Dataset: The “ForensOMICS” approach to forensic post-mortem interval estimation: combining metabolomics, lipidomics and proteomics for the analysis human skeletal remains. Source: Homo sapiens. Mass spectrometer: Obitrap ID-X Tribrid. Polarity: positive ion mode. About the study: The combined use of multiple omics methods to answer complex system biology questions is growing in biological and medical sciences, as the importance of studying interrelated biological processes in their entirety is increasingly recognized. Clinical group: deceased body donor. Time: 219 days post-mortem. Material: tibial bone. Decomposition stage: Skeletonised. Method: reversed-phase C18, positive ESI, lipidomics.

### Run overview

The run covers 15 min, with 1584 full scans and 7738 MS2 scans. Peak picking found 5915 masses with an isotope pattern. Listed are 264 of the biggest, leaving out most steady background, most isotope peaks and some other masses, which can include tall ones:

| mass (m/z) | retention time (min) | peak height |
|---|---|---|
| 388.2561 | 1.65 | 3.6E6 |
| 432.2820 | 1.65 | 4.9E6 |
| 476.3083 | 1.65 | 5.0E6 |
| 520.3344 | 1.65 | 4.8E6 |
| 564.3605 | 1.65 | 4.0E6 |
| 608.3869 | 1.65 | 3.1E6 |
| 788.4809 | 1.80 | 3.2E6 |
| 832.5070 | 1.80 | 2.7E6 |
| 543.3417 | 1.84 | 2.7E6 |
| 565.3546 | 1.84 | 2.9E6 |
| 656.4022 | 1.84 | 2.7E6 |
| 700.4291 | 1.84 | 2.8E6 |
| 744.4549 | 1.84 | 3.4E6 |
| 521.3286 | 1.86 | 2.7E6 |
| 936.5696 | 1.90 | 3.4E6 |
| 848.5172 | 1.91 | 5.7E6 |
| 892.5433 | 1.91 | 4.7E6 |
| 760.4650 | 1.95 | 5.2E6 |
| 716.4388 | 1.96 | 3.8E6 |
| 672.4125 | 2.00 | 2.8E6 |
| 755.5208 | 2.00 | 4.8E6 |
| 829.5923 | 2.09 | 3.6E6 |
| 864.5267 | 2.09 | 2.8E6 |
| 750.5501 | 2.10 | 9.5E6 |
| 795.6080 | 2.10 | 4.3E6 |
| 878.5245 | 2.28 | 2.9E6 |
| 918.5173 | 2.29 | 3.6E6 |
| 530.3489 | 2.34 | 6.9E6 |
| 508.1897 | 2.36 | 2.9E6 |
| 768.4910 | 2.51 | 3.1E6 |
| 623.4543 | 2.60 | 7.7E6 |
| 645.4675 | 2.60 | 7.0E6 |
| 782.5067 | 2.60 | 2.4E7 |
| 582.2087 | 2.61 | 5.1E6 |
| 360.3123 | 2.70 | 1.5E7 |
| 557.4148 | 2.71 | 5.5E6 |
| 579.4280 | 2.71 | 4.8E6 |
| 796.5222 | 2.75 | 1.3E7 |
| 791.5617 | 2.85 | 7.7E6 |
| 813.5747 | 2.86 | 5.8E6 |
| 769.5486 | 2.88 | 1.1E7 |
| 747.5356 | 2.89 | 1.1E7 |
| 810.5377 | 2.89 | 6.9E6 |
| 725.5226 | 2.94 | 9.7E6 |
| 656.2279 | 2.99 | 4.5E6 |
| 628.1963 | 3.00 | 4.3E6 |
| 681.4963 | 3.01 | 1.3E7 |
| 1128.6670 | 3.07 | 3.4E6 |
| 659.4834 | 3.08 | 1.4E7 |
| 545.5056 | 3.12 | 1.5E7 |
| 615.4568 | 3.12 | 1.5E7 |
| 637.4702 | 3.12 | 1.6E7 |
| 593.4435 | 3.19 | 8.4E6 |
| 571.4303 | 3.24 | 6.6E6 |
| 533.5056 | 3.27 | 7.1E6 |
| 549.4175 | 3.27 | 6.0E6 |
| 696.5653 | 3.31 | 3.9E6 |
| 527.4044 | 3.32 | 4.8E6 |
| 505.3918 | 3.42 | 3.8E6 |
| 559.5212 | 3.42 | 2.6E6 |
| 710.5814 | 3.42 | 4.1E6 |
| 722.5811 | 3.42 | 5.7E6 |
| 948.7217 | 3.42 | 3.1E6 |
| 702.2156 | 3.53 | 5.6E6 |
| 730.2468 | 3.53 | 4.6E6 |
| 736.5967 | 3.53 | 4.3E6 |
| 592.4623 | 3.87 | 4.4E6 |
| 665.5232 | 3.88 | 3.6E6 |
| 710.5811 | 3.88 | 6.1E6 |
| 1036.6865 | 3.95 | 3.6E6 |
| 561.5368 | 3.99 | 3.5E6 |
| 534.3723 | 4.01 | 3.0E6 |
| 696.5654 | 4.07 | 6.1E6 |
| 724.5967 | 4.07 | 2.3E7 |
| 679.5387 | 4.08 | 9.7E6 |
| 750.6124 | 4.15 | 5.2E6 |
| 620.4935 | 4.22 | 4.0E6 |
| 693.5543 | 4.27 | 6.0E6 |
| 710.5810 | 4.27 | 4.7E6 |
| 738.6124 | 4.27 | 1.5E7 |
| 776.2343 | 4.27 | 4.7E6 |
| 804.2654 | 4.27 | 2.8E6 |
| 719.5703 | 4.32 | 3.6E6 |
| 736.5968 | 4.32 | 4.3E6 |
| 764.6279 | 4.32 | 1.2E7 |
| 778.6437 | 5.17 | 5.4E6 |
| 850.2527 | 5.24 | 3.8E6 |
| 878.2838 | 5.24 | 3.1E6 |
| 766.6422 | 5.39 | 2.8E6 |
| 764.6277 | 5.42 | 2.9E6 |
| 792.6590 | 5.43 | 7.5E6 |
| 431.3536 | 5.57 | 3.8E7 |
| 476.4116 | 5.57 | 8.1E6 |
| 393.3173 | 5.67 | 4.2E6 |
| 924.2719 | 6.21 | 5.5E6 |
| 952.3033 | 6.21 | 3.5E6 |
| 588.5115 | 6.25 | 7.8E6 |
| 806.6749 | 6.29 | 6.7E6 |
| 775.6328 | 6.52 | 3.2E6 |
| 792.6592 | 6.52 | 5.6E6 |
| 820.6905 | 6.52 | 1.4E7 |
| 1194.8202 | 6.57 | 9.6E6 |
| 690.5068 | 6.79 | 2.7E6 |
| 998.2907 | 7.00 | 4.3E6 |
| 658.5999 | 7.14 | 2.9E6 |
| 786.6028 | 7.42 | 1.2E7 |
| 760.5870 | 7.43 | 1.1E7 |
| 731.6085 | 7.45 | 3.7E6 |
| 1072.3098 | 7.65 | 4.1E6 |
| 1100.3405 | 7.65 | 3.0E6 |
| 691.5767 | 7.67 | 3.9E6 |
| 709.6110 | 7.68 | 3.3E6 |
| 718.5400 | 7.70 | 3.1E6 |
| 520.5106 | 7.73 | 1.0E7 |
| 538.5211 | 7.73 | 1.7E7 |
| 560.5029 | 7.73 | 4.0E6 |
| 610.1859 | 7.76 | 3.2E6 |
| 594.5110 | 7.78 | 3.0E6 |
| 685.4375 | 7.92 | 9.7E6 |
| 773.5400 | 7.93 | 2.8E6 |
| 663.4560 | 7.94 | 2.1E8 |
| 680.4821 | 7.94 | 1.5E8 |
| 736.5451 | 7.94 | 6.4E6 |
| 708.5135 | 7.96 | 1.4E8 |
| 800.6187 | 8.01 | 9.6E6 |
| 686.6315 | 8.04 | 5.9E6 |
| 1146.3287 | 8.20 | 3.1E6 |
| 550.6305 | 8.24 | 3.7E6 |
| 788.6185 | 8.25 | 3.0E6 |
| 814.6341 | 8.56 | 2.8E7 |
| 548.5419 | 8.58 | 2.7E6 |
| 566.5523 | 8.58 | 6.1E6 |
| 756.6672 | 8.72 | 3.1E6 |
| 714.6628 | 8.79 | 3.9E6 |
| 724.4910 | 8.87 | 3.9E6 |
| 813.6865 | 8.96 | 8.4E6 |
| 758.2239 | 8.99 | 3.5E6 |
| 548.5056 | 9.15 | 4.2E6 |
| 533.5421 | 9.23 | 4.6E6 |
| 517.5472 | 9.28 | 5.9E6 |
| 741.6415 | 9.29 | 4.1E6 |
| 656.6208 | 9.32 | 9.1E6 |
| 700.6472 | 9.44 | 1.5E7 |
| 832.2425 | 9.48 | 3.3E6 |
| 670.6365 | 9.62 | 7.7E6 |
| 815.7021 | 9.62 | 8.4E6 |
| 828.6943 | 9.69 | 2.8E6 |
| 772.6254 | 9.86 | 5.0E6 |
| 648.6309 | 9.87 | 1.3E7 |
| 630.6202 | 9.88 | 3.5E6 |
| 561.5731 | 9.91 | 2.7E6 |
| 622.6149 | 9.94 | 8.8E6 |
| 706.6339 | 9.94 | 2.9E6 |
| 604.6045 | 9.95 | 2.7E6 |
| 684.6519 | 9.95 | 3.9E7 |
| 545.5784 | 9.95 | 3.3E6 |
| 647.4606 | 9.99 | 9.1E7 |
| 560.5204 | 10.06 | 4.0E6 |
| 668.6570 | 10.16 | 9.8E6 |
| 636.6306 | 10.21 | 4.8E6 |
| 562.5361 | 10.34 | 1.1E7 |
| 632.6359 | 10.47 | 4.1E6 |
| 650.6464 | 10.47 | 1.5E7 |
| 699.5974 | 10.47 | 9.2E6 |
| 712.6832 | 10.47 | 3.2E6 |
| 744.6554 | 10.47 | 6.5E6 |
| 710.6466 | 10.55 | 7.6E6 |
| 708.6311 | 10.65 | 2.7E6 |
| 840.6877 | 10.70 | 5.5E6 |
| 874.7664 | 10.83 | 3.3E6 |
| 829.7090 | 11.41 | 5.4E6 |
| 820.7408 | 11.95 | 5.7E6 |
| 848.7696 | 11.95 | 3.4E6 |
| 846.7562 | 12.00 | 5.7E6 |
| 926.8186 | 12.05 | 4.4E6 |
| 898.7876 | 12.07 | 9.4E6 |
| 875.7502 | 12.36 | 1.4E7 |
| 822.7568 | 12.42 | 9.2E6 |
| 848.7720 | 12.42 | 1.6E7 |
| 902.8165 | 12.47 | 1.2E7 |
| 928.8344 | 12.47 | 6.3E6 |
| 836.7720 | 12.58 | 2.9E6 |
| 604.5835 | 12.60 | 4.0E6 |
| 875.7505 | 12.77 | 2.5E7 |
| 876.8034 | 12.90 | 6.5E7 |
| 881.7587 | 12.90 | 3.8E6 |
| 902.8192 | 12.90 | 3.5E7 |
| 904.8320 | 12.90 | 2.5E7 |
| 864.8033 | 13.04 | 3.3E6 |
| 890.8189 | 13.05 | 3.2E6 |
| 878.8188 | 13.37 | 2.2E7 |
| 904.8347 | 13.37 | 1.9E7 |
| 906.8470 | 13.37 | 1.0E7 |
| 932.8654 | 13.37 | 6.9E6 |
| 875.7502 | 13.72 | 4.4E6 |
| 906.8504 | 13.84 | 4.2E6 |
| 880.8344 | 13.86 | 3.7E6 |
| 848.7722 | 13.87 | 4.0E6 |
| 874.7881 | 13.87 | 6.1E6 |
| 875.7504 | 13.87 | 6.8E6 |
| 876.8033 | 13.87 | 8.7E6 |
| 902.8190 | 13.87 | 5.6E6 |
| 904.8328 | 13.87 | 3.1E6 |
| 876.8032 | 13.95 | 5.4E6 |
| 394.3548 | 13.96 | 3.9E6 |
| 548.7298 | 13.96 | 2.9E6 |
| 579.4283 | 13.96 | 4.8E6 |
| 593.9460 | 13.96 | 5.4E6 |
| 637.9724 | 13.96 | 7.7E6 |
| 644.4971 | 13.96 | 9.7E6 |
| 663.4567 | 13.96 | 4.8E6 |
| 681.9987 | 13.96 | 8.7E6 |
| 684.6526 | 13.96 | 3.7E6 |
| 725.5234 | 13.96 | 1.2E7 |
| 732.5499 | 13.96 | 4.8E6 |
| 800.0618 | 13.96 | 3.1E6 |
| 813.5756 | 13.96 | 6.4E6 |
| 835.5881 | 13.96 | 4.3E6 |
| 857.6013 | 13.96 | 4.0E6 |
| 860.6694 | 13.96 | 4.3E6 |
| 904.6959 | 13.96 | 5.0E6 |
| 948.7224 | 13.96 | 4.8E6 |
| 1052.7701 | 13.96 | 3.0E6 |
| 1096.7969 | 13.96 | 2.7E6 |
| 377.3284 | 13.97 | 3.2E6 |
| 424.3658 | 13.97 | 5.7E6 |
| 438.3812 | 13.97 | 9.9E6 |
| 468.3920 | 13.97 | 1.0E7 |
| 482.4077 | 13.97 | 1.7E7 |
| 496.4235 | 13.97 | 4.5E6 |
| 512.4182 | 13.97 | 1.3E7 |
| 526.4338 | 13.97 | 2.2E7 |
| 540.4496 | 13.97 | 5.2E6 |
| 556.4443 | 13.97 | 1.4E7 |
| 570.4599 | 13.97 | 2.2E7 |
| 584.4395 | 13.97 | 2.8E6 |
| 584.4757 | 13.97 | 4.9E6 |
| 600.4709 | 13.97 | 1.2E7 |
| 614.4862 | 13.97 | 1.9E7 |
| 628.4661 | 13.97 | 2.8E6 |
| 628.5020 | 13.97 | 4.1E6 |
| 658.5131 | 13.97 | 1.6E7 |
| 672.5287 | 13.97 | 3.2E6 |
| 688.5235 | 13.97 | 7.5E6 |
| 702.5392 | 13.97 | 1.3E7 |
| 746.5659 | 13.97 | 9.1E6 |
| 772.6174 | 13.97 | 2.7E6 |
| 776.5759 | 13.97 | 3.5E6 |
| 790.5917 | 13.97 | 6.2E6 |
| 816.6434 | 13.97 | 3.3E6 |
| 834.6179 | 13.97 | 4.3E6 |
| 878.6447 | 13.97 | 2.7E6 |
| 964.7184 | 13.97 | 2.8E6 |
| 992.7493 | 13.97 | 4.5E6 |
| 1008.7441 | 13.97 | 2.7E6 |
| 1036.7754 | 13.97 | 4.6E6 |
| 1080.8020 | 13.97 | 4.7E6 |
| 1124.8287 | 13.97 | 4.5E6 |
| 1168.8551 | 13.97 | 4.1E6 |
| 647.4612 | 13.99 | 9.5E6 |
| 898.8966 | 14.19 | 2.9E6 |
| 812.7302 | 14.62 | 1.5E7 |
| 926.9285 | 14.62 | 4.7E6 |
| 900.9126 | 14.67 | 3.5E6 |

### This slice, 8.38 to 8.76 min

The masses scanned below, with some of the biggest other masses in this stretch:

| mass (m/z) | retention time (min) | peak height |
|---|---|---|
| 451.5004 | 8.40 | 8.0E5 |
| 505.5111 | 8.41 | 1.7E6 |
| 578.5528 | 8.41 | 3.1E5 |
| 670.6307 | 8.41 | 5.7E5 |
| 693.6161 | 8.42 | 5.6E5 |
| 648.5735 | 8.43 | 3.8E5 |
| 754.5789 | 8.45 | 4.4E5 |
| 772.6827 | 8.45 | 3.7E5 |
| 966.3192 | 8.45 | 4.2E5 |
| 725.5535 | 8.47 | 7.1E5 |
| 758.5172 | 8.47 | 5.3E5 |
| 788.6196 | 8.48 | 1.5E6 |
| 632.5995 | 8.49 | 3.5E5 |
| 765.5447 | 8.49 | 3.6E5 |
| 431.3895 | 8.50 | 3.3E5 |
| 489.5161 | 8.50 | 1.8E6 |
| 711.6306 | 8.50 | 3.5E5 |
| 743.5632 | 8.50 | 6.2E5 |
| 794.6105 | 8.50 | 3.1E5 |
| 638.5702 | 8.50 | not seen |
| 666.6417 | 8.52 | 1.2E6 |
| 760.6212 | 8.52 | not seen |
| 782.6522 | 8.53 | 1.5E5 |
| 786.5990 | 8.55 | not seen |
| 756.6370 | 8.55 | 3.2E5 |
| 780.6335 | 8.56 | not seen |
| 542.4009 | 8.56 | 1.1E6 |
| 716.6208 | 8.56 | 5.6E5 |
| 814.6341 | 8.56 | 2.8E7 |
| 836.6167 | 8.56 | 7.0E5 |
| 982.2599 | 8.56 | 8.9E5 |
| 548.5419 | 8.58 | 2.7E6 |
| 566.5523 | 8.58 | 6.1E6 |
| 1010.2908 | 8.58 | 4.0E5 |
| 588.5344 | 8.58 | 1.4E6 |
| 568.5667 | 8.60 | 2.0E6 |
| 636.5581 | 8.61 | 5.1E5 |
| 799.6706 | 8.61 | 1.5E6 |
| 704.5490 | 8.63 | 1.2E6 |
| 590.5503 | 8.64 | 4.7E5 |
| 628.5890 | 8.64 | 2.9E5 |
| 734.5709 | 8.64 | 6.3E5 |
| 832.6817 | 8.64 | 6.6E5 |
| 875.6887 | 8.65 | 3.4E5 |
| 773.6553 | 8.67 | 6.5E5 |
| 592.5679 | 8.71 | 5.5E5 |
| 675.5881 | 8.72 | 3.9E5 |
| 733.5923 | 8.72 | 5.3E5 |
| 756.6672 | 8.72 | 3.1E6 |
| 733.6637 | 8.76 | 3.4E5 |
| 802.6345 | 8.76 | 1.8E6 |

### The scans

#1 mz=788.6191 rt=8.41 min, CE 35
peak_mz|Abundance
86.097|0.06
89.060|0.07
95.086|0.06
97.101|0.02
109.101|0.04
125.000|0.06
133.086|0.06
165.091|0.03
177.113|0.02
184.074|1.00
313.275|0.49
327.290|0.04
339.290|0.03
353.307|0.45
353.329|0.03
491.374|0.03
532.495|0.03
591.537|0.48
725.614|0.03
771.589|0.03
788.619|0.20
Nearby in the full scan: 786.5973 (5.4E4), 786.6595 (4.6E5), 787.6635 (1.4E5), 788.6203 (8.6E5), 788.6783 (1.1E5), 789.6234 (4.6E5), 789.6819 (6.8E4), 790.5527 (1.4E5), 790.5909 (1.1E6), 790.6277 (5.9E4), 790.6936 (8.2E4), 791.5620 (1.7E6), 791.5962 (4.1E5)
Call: phosphatidylcholine; PC 36:1; C44H86NO8P; [M+H]+.
Fragment ions: 86.097 = C5H12N+ | 95.086 = C7H11+ | 109.101 = C8H13+ | 125.000 = C2H6O4P+ | 184.074 = C5H15NO4P+ | 313.275 = C19H37O3+ | 327.290 = C20H39O3+ | 353.307 = C25H39N+• | 788.619 = precursor

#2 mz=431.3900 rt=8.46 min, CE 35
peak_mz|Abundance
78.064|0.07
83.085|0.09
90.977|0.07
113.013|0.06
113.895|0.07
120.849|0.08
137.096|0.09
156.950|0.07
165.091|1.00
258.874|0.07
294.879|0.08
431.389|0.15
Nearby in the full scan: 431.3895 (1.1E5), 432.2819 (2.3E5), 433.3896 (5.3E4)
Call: Ion formula probably C29H51O2+.
Fragment ions: 83.085 = C6H11+ | 137.096 = C9H13O+ | 165.091 = C10H13O2+ | 431.389 = precursor

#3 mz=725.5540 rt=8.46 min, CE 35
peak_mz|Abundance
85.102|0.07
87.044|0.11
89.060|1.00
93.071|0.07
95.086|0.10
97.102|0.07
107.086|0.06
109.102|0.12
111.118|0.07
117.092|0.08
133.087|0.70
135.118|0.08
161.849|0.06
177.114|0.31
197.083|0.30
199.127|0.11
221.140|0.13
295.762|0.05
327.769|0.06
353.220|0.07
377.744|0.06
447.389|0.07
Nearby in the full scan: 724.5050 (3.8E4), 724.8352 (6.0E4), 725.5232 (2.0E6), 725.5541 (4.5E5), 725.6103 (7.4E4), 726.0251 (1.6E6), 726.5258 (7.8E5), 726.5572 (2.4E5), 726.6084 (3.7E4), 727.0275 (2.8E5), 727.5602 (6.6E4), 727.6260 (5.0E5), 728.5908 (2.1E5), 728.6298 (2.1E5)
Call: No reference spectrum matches. No formula scored well. Fragments with one fitting formula: 109.102 C8H13+, 97.102 C7H13+, 95.086 C7H11+, 89.060 C4H9O2+, 87.044 C4H7O2+, 85.102 C6H13+. Commonly read as 89.060 (polyethylene glycol unit), though other structures fit. The spectrum may be mixed.

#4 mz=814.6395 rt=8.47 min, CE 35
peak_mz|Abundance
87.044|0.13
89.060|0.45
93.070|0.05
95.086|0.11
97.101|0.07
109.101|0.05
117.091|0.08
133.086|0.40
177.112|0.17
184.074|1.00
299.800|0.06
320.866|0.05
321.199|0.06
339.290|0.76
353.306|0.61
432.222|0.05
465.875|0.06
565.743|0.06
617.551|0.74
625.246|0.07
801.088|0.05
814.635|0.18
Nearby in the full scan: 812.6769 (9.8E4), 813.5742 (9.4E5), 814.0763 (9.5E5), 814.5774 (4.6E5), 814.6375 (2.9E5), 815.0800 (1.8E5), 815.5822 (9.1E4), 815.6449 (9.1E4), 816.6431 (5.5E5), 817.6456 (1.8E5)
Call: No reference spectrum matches. No formula scored well. Fragments with one fitting formula: 117.091 C6H13O2+, 109.101 C8H13+, 97.101 C7H13+, 95.086 C7H11+, 93.070 C7H9+, 89.060 C4H9O2+, 87.044 C4H7O2+. Commonly read as 89.060 (polyethylene glycol unit), though other structures fit. The spectrum may be mixed.

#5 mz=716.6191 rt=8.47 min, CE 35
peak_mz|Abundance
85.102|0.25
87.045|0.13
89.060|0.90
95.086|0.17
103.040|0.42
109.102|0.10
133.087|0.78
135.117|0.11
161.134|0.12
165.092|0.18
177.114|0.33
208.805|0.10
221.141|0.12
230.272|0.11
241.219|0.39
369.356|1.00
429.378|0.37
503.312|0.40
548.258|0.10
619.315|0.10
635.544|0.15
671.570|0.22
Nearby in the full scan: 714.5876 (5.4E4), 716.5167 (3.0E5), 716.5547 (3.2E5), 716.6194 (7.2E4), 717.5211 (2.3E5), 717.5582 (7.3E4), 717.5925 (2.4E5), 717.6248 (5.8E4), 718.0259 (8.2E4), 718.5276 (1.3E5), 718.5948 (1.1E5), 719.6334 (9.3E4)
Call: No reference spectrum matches. No formula scored well. Fragments with one fitting formula: 135.117 C10H15+, 95.086 C7H11+, 89.060 C4H9O2+, 87.045 C4H7O2+, 85.102 C6H13+. Commonly read as 89.060 (polyethylene glycol unit), though other structures fit. The spectrum may be mixed.

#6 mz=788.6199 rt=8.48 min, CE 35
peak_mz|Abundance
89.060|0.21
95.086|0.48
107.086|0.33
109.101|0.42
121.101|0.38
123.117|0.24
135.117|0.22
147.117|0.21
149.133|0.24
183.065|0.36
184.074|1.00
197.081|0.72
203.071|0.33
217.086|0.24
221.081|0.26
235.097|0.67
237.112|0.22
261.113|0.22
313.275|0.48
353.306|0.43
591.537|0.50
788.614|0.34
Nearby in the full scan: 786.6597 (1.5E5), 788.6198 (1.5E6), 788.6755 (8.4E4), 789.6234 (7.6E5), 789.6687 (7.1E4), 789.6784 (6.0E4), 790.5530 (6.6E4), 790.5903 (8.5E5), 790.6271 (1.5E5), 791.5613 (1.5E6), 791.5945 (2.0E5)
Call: [M+H]+ of PC 36:1, C44H86NO8P (rule-based lipid annotation).
Fragment ions: 95.086 = C7H11+ | 107.086 = C8H11+ | 109.101 = C8H13+ | 121.101 = C9H13+ | 123.117 = C9H15+ | 135.117 = C10H15+ | 147.117 = C11H15+ | 149.133 = C11H17+ | 183.065 = C9H11O4+ | 184.074 = C5H15NO4P+ | 197.081 = C10H13O4+ | 203.071 = C12H11O3+ | 217.086 = C13H13O3+ | 221.081 = C12H13O4+ | 235.097 = C13H15O4+ | 237.112 = C13H17O4+ | 261.113 = C15H17O4+ | 313.275 = C19H37O3+ | 353.306 = C22H41O3+ | 591.537 = C38H71O4+ (C6H16NO4P lost) | 788.614 = precursor

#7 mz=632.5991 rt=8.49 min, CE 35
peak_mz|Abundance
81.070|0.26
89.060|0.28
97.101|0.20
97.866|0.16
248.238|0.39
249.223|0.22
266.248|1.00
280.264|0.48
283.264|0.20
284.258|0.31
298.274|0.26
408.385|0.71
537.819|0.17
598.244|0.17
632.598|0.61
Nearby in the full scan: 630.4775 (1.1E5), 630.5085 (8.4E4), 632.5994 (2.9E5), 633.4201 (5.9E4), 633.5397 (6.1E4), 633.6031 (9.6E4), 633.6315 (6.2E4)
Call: Ion formula C41H78NO3+; adduct and structure open.
Fragment ions: 81.070 = C6H9+ | 97.101 = C7H13+ | 248.238 = C17H30N+ | 266.248 = C17H32NO+ | 280.264 = C18H34NO+ | 283.264 = C18H35O2+ | 284.258 = C17H34NO2+ | 298.274 = C18H36NO2+ | 408.385 = C26H50NO2+ | 632.598 = precursor

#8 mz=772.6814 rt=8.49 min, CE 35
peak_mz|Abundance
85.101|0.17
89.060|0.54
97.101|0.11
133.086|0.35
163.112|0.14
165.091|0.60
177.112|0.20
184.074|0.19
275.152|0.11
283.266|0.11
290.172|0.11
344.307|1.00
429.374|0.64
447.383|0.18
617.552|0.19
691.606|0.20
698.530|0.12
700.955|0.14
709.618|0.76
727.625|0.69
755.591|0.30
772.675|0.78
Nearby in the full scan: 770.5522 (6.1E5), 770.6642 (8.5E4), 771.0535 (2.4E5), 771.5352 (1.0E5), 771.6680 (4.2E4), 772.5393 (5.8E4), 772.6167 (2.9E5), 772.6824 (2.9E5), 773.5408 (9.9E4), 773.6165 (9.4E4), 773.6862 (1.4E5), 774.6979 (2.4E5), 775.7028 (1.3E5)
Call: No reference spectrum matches. No formula scored well. Fragments with one fitting formula: 163.112 C11H15O+, 97.101 C7H13+, 89.060 C4H9O2+, 85.101 C6H13+. Commonly read as 89.060 (polyethylene glycol unit), though other structures fit. The spectrum may be mixed.

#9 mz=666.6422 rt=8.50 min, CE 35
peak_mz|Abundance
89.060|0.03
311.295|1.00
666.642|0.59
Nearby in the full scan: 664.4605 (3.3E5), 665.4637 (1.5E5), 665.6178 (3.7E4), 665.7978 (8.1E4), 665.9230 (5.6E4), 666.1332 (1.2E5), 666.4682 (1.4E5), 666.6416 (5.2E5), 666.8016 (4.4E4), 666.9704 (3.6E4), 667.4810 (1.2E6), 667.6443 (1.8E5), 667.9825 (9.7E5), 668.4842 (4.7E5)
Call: Ion formula probably C42H84NO4+.
Fragment ions: 311.295 = C20H39O2+ | 666.642 = precursor

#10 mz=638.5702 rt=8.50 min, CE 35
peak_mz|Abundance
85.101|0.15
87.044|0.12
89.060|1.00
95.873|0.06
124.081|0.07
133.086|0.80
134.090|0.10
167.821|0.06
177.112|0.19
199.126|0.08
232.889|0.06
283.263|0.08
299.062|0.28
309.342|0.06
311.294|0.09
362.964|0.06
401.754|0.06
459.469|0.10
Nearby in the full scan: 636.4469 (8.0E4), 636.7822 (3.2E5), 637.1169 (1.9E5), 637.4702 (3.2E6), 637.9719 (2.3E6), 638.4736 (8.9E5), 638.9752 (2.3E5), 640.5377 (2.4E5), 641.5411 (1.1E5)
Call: C39H76NO5+; most likely C39H72O5 as [M+NH4]+. No structure assigned.
Fragment ions: 85.101 = C6H13+ | 87.044 = C4H7O2+ | 283.263 = C18H35O2+ | 311.294 = C20H39O2+

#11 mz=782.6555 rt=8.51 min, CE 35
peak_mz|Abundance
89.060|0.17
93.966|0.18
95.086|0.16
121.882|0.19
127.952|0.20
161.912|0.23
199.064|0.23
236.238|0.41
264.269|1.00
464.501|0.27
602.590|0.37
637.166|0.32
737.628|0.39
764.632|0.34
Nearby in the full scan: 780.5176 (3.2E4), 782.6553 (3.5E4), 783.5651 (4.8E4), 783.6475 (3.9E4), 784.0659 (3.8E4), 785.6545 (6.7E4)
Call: Fragments are those of a hexosylceramide. Mass fits HexCer 40:2;O2, C46H87NO8, as [M+H]+.
Fragment ions: 95.086 = C7H11+ | 236.238 = C16H30N+ | 264.269 = C18H34N+ | 602.590 = C40H76NO2+ (C6H12O6 lost) | 737.628 = C45H85O7+ (CH3NO lost)

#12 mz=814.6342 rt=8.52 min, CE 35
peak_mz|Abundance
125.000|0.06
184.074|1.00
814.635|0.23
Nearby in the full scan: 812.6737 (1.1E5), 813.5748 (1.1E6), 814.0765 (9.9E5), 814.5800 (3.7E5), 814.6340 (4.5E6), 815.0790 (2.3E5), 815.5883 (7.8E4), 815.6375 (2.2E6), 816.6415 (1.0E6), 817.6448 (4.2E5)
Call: C46H89NO8P+; most likely C46H88NO8P as [M+H]+. No structure assigned.
Fragment ions: 125.000 = C2H6O4P+ | 184.074 = C5H15NO4P+ | 814.635 = precursor

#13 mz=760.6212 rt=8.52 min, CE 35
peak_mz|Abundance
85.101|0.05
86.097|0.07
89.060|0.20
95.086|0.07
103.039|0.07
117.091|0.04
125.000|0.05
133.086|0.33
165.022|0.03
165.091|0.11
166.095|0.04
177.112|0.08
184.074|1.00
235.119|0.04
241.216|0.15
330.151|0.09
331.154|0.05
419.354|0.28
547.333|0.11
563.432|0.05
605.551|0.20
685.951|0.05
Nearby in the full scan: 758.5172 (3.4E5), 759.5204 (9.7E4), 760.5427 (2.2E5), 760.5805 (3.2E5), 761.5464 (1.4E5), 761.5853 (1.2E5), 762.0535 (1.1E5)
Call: [M+H]+ of PC O-35:1, C43H86NO7P (rule-based lipid annotation).
Fragment ions: 85.101 = C6H13+ | 86.097 = C5H12N+ | 95.086 = C7H11+ | 103.039 = C4H7O3+ | 117.091 = C6H13O2+ | 125.000 = C2H6O4P+ | 165.091 = C10H13O2+ | 184.074 = C5H15NO4P+ | 241.216 = C15H29O2+ | 605.551 = C39H73O4+

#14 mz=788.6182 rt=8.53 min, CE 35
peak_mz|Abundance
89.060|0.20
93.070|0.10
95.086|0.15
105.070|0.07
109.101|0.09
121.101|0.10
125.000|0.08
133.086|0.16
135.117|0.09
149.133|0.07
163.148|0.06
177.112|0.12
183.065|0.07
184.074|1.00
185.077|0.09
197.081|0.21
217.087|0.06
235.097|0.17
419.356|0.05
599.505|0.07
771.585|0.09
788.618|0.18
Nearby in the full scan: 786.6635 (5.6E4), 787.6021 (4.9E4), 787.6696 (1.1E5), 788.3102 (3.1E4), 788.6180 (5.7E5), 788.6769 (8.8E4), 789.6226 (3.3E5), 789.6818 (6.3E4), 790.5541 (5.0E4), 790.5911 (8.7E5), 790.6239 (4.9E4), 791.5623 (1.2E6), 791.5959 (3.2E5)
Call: [M+H]+ of PC 36:1, C44H86NO8P (rule-based lipid annotation). Only the total of carbons and double bonds is known.
Fragment ions: 93.070 = C7H9+ | 95.086 = C7H11+ | 105.070 = C8H9+ | 109.101 = C8H13+ | 121.101 = C9H13+ | 125.000 = C2H6O4P+ | 135.117 = C10H15+ | 149.133 = C11H17+ | 163.148 = C12H19+ | 183.065 = C9H11O4+ | 184.074 = C5H15NO4P+ | 197.081 = C10H13O4+ | 217.087 = C13H13O3+ | 235.097 = C13H15O4+ | 788.618 = precursor

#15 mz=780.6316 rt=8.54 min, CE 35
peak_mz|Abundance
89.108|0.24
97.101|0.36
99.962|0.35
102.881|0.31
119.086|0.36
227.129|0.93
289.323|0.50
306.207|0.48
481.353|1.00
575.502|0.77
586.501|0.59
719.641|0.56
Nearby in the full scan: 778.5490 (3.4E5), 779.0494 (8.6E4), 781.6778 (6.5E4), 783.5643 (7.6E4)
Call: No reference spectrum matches. No formula scored well. Fragments with one fitting formula: 119.086 C9H11+, 97.101 C7H13+, 89.108 C4H13N2+.

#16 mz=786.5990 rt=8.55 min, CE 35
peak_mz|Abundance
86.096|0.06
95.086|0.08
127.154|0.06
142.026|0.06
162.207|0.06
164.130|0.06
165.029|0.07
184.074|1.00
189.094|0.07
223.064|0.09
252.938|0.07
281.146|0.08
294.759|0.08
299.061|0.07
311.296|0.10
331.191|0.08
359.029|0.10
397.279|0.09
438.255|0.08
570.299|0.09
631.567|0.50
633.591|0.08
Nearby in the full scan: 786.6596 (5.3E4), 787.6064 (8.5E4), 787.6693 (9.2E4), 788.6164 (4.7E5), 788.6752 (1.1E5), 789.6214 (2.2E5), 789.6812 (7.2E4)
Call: Level 3: PC 36:2 | C44H84NO8P | [M+H]+.
Fragment ions: 86.096 = C5H12N+ | 95.086 = C7H11+ | 142.026 = C2H9NO4P+ | 184.074 = C5H15NO4P+ | 311.296 = C20H39O2+ | 331.191 = C20H27O4+ | 631.567 = C41H75O4+ (C3H10NO4P lost)

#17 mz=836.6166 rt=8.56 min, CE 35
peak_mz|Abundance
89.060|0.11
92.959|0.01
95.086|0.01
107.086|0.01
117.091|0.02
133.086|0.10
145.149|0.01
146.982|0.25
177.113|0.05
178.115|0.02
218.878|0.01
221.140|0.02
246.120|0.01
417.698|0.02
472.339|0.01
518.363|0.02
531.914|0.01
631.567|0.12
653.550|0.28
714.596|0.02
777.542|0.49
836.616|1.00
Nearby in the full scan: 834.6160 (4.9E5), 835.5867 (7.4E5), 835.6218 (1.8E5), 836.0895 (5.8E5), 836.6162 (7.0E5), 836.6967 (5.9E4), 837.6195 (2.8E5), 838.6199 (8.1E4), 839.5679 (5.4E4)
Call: Elutes with scan 12, and together they fit one molecule, C46H88NO8P, as [M+H]+ there and [M+Na]+ here. Lipid PC 38:2 (C46H88NO8P, [M+Na]+); chains and positions are not fixed. Another ion of the same compound would help confirm this.
Fragment ions: 146.982 = C2H5NaO4P+ | 631.567 = C41H75O4+ | 777.542 = C43H79NaO8P+ (C3H9N lost) | 836.616 = precursor

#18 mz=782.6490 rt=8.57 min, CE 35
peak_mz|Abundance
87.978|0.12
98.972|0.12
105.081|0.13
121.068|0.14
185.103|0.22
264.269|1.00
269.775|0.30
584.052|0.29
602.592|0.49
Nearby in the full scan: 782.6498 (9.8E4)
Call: Level 3: HexCer 18:1;O2/22:1 | C46H87NO8 | [M+H]+.
Fragment ions: 264.269 = C18H34N+

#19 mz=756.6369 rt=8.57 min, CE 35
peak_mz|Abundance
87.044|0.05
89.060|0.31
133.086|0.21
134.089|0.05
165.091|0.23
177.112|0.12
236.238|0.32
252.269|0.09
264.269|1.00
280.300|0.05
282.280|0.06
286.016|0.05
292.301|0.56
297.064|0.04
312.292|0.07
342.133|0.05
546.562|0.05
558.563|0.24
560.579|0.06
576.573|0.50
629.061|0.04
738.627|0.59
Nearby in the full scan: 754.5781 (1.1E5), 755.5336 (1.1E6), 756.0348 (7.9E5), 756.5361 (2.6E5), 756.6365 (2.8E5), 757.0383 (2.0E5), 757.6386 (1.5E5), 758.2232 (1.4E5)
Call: C44H86NO8+; most likely C44H85NO8 as [M+H]+. No structure assigned.
Fragment ions: 87.044 = C4H7O2+ | 165.091 = C10H13O2+ | 236.238 = C16H30N+ | 252.269 = C17H34N+ | 264.269 = C18H34N+ | 280.300 = C19H38N+ | 282.280 = C18H36NO+ | 292.301 = C20H38N+ | 546.562 = C37H72NO+ | 558.563 = C38H72NO+ (C6H14O7 lost) | 560.579 = C38H74NO+ (C6H12O7 lost) | 576.573 = C38H74NO2+ (C6H12O6 lost) | 738.627 = C44H84NO7+ (H2O lost)

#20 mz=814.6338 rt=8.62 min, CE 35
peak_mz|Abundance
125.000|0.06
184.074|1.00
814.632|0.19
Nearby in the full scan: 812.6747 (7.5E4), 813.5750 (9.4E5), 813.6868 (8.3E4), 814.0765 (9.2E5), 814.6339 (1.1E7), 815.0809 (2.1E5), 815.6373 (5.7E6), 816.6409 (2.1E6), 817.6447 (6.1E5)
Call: Comes out with scan 17, and together they fit one molecule, C46H88NO8P, as [M+Na]+ there and [M+H]+ here. So this ion is probably C46H89NO8P+.
Fragment ions: 125.000 = C2H6O4P+ | 184.074 = C5H15NO4P+ | 814.632 = precursor

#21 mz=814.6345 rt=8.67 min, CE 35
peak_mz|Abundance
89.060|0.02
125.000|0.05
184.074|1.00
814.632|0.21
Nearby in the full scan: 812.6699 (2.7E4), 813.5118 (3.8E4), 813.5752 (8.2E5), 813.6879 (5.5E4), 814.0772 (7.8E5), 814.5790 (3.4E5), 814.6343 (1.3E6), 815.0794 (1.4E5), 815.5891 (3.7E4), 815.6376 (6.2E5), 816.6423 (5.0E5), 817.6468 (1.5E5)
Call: Comes out with scan 17, and the two masses fit one molecule, C46H88NO8P, as [M+Na]+ there and [M+H]+ here. phosphatidylcholine; PC 38:2; C46H88NO8P; [M+H]+. Only the total of carbons and double bonds is known.
Fragment ions: 125.000 = C2H6O4P+ | 184.074 = C5H15NO4P+ | 814.632 = precursor

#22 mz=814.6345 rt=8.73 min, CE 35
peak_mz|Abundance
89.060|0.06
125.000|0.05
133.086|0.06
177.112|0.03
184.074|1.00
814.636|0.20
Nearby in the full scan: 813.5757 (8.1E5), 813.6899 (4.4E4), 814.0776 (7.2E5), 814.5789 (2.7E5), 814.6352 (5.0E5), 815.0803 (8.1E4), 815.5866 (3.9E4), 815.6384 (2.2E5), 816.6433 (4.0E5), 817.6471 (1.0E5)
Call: Elutes with scan 17, and together they fit one molecule, C46H88NO8P, as [M+Na]+ there and [M+H]+ here. Lipid PC 38:2 (C46H88NO8P, [M+H]+); chains and positions are not fixed.
Fragment ions: 125.000 = C2H6O4P+ | 184.074 = C5H15NO4P+ | 814.636 = precursor

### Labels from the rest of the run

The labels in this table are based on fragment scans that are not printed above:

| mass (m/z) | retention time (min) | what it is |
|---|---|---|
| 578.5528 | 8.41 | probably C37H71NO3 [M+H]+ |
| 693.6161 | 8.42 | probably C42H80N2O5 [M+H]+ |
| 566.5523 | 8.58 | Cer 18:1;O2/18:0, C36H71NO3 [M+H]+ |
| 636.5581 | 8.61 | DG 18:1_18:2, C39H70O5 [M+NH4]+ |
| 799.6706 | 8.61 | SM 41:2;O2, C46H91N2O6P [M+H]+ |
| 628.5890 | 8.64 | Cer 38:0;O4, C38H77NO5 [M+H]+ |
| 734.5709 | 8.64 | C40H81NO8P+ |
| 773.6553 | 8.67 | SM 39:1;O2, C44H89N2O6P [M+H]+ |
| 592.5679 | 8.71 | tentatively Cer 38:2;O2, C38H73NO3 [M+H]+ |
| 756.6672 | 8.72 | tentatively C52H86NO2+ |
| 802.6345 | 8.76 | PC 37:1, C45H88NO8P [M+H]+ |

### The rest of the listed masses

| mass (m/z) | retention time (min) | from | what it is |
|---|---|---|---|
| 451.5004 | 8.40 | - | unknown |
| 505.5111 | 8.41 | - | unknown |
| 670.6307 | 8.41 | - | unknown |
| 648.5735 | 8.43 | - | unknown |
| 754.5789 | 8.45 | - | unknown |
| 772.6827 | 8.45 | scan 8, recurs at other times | unknown (perhaps background, or a peak's tail) |
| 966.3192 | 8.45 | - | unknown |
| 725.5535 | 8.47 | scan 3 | unknown |
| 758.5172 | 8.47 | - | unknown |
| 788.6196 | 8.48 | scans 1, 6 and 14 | PC 36:1, C44H86NO8P [M+H]+ |
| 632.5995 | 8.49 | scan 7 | C41H78NO3+ |
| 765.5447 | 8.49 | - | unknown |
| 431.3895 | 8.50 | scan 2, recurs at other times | tentatively C29H51O2+ (perhaps background, or a peak's tail) |
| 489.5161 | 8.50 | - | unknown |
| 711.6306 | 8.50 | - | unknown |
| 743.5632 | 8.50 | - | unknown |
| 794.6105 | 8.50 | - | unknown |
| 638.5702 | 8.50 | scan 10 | probably C39H72O5 [M+NH4]+ (not in the survey scan, so doubtful) |
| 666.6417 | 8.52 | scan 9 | tentatively C42H84NO4+ |
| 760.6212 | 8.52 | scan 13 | PC O-35:1, C43H86NO7P [M+H]+ (not in the survey scan, so doubtful) |
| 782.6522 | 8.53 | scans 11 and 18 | HexCer 40:2;O2, C46H87NO8 [M+H]+ |
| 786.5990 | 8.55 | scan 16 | PC 36:2, C44H84NO8P [M+H]+ (not in the survey scan, so doubtful) |
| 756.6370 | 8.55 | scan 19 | probably C44H85NO8 [M+H]+ |
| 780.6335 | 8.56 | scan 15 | unknown |
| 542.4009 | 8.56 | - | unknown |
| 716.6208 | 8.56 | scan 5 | unknown |
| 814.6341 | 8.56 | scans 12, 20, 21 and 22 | PC 38:2, C46H88NO8P [M+H]+ |
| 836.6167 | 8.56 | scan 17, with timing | probably [M+Na]+ of the molecule that gives 814.6341 (PC 38:2) |
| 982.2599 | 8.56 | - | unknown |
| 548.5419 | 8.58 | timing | probably [M+H-H2O]+ of the molecule that gives 566.5523 (Cer 18:1;O2/18:0) |
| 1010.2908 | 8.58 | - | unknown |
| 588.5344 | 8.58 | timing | probably [M+Na]+ of the molecule that gives 566.5523 (Cer 18:1;O2/18:0) |
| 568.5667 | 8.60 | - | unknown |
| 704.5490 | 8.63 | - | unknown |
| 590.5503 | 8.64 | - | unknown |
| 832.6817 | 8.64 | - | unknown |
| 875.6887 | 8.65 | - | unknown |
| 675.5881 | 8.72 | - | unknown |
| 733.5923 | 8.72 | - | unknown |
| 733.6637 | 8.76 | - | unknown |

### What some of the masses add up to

- At 8.56 min, 2 masses probably come from one molecule, PC 38:2 (C46H88NO8P): 814.6341 [M+H]+ and 836.6167 [M+Na]+.
- At 8.58 min, 3 masses probably come from one molecule, Cer 18:1;O2/18:0 (C36H71NO3): 566.5523 [M+H]+, 588.5344 [M+Na]+ and 548.5419 [M+H-H2O]+.